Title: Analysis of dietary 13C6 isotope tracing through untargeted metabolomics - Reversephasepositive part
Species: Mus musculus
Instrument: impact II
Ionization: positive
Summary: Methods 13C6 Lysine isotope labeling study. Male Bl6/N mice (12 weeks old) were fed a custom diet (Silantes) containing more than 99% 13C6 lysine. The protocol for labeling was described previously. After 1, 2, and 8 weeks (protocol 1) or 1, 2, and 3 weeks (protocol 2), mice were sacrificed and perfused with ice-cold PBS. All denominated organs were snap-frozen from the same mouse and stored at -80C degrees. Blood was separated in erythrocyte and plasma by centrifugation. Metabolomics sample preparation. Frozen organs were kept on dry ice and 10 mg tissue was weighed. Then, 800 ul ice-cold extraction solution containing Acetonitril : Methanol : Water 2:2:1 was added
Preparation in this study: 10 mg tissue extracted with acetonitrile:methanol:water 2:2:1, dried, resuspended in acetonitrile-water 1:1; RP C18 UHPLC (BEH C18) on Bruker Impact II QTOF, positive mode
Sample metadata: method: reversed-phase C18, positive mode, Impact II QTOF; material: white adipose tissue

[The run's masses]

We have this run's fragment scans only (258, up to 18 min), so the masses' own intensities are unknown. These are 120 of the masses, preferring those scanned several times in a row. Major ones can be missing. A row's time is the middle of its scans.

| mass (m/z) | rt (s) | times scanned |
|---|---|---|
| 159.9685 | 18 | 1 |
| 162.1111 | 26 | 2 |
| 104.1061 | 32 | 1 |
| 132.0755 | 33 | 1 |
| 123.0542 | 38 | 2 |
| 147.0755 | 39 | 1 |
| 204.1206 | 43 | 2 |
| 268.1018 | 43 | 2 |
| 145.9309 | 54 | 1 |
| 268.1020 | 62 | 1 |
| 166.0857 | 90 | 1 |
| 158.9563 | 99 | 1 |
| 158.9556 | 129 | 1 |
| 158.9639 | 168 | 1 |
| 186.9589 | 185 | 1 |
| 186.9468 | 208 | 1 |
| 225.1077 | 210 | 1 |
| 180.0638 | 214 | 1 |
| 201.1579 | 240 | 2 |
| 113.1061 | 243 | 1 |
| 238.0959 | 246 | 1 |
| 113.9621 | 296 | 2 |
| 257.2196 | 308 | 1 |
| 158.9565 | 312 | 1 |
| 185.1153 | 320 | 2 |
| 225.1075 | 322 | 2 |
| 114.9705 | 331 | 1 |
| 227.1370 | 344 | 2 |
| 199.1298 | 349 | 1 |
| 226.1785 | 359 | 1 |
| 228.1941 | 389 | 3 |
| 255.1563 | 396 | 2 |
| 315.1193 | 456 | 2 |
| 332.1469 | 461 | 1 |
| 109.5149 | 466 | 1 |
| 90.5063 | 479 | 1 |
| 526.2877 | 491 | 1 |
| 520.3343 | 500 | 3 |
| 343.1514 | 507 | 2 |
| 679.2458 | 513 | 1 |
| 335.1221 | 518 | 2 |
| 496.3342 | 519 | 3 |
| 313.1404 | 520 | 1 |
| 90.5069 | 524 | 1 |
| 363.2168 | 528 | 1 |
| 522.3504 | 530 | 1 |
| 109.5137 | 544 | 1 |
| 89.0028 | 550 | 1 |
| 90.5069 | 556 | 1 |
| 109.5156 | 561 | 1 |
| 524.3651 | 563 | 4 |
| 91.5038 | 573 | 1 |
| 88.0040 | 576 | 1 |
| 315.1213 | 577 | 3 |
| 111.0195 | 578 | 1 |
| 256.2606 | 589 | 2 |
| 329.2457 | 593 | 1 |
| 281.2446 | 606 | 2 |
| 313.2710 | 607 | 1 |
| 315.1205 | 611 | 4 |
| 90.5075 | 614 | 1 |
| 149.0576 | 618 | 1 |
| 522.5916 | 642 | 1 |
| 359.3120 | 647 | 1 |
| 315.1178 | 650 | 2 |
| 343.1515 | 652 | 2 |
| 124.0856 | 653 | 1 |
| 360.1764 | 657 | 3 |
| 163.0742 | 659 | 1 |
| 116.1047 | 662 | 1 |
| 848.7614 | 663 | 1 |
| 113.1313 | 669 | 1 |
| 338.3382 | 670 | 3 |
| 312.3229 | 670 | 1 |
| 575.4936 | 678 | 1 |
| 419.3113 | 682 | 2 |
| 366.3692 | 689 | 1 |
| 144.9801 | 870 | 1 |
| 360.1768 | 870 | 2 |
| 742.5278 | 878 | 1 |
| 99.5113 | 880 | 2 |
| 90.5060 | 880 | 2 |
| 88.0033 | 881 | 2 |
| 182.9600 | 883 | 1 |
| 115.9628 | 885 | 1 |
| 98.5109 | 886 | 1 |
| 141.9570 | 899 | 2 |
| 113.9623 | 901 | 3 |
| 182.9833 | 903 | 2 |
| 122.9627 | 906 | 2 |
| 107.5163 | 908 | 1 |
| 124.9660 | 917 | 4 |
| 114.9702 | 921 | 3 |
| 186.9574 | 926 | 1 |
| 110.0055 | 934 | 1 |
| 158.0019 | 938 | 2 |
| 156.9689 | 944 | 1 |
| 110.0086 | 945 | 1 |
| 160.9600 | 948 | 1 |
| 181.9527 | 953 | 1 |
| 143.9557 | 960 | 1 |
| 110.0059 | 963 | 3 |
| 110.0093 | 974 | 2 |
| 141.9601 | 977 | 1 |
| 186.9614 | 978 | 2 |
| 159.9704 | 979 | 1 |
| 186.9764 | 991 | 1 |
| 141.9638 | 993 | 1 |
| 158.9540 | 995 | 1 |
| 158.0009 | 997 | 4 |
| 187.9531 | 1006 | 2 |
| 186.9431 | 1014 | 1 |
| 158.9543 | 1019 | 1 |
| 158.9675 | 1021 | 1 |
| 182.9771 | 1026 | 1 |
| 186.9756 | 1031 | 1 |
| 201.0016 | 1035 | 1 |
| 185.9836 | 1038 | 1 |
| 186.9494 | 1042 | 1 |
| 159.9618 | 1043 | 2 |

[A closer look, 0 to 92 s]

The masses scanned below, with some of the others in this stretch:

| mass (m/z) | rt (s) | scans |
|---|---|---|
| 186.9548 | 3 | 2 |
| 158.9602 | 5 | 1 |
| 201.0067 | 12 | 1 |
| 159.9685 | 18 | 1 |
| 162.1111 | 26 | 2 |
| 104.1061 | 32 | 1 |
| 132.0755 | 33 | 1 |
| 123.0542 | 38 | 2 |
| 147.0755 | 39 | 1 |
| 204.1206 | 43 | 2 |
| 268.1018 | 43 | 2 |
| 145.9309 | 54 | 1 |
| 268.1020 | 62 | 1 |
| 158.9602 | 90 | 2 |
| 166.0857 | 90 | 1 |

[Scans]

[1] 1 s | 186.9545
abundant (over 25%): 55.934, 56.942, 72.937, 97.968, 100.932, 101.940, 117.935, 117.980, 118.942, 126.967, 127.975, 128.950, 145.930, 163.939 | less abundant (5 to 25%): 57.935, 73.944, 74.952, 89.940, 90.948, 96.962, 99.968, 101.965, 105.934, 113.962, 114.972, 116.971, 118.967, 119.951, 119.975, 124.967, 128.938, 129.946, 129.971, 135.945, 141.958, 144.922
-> Reads as inorganic or metal-containing ion. Confidence 0.80.

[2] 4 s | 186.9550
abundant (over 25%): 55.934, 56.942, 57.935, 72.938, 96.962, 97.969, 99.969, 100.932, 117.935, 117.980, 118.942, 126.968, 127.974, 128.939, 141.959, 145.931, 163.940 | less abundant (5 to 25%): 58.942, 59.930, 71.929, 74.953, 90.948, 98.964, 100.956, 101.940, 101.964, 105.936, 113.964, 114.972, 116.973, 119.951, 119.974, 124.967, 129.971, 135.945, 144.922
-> Reads as inorganic or metal-containing ion. Confidence 0.80.

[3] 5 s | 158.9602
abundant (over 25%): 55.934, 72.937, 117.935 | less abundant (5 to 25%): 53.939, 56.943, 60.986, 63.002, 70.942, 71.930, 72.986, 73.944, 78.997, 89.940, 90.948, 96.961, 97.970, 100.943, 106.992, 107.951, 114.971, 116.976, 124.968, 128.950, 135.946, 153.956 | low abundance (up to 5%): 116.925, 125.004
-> Reads as inorganic or metal-containing ion. Confidence 0.80.

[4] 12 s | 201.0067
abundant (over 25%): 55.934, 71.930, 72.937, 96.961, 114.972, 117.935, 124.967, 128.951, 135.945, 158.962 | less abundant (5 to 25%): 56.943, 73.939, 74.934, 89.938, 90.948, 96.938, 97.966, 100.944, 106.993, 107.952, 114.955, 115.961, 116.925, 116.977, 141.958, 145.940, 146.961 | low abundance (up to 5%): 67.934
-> Reads as inorganic or metal-containing ion. Confidence 0.80.

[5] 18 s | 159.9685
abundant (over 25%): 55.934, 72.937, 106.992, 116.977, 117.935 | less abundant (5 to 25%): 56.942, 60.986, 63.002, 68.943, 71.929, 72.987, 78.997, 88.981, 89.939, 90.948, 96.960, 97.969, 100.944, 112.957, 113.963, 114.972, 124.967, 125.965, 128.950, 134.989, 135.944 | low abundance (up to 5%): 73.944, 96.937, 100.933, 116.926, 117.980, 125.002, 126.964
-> Reads as inorganic or metal-containing ion. Confidence 0.80.

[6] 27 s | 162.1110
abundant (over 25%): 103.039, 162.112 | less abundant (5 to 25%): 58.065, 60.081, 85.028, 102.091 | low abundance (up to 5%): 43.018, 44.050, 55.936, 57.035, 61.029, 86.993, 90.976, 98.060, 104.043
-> Ion formula C7H16NO3+; adduct and structure open. Confidence 1.00. Likely class: Organonitrogen compounds.

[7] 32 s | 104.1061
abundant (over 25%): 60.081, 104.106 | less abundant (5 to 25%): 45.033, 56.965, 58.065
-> Likely Choline, C[N+](C)(C)CCO (C5H14NO, [M]+). Confidence 0.89. Likely class: Organonitrogen compounds. This scan alone may not settle the call.
Chance of each structure for C5H14NO [M]+: Choline, C[N+](C)(C)CCO (89%) | none of these (11%)

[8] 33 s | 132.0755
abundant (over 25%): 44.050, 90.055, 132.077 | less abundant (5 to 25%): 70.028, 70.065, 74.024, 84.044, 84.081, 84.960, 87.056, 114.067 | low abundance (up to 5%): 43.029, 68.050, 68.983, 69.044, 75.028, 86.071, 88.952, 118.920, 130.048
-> Tentatively Creatine, CN(CC(=O)O)C(=N)N (C4H9N3O2, [M+H]+). Confidence 0.62. Likely class: Carboxylic acids and derivatives.
Chance of each structure for C4H9N3O2 [M+H]+: Creatine, CN(CC(=O)O)C(=N)N (62%) | 2-carbamimidamidopropanoic acid, CC(NC(=N)N)C(=O)O (6%) | none of these (32%)

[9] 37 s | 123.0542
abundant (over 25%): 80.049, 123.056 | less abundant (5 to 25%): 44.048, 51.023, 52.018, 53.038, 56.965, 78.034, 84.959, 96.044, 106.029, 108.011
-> Tentative: Nicotinamide (C6H6N2O, [M+H]+), NC(=O)c1cccnc1, or a close isomer.

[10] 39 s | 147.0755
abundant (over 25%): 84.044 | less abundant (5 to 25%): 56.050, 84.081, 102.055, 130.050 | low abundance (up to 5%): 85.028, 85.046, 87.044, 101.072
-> Neutral formula C5H10N2O3 ([M+H]+); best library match Glutamine, SMILES NC(=O)CCC(N)C(=O)O.

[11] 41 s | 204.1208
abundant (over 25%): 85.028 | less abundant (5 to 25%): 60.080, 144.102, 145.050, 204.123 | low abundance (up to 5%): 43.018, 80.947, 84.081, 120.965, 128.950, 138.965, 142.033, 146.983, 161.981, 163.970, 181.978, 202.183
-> Tentatively Acetylcarnitine, CC(=O)OC(CC(=O)O)C[N+](C)(C)C or a related isomer (C9H18NO4, [M]+). This scan alone may not settle the call. Confidence 0.52.

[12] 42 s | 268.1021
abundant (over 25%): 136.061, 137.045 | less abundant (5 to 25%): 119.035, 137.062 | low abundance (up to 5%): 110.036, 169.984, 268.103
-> Likely Adenosine, Nc1ncnc2c1ncn2C1OC(CO)C(O)C1O (C10H13N5O4, [M+H]+). Confidence 0.83. Likely class: Purine nucleosides.
Chance of each structure for C10H13N5O4 [M+H]+: Adenosine, Nc1ncnc2c1ncn2C1OC(CO)C(O)C1O (83%) | none of these (17%)

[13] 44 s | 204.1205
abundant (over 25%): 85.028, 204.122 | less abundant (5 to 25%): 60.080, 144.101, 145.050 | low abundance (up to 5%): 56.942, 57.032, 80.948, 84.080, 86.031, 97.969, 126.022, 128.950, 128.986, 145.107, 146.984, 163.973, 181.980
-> Ion formula C9H18NO4+; adduct and structure open. Confidence 1.00. Likely class: Carboxylic acids and derivatives.

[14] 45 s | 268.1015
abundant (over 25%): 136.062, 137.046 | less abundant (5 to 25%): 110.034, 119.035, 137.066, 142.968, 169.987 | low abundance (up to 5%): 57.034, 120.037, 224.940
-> Likely Adenosine, Nc1ncnc2c1ncn2C1OC(CO)C(O)C1O (C10H13N5O4, [M+H]+). Confidence 0.81.
Chance of each structure for C10H13N5O4 [M+H]+: Adenosine, Nc1ncnc2c1ncn2C1OC(CO)C(O)C1O (81%) | none of these (19%)

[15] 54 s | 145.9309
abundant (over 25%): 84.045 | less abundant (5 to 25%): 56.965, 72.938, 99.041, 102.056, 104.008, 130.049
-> No confident match or formula.

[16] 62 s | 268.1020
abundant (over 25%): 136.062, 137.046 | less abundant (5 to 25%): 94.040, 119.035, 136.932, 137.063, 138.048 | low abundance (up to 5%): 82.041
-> Likely Adenosine, Nc1ncnc2c1ncn2C1OC(CO)C(O)C1O (C10H13N5O4, [M+H]+). Confidence 0.83. Likely class: Purine nucleosides.
Chance of each structure for C10H13N5O4 [M+H]+: Adenosine, Nc1ncnc2c1ncn2C1OC(CO)C(O)C1O (83%) | none of these (17%)

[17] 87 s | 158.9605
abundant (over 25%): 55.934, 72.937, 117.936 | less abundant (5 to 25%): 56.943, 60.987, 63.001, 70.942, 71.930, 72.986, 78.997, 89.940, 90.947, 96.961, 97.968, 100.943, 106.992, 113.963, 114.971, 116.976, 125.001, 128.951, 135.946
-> Reads as inorganic or metal-containing ion. Confidence 0.80.

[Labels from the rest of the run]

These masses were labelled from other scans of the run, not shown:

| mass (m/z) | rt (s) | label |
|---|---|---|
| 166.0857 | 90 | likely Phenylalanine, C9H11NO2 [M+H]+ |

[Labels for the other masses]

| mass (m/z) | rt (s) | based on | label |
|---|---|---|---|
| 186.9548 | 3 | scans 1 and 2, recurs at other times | probably an inorganic or metal-containing ion (perhaps background, or a peak's tail) |
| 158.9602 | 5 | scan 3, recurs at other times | probably an inorganic or metal-containing ion (perhaps background, or a peak's tail) |
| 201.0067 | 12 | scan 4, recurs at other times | probably an inorganic or metal-containing ion (perhaps background, or a peak's tail) |
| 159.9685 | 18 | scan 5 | probably an inorganic or metal-containing ion |
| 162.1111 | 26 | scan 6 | C7H16NO3+ |
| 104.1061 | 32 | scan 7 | likely Choline, C5H14NO [M]+ |
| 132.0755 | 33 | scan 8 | tentatively Creatine, C4H9N3O2 [M+H]+ |
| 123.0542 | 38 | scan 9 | tentatively Nicotinamide or an isomer, C6H6N2O [M+H]+ |
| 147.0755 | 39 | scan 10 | putatively Glutamine, C5H10N2O3 [M+H]+ |
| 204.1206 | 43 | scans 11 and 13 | tentatively Acetylcarnitine or an isomer, C9H18NO4 [M]+ |
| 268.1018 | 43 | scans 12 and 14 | likely Adenosine, C10H13N5O4 [M+H]+ |
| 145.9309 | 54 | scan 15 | no label |
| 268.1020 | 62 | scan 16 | likely Adenosine, C10H13N5O4 [M+H]+ |
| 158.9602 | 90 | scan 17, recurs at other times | probably an inorganic or metal-containing ion (perhaps background, or a peak's tail) |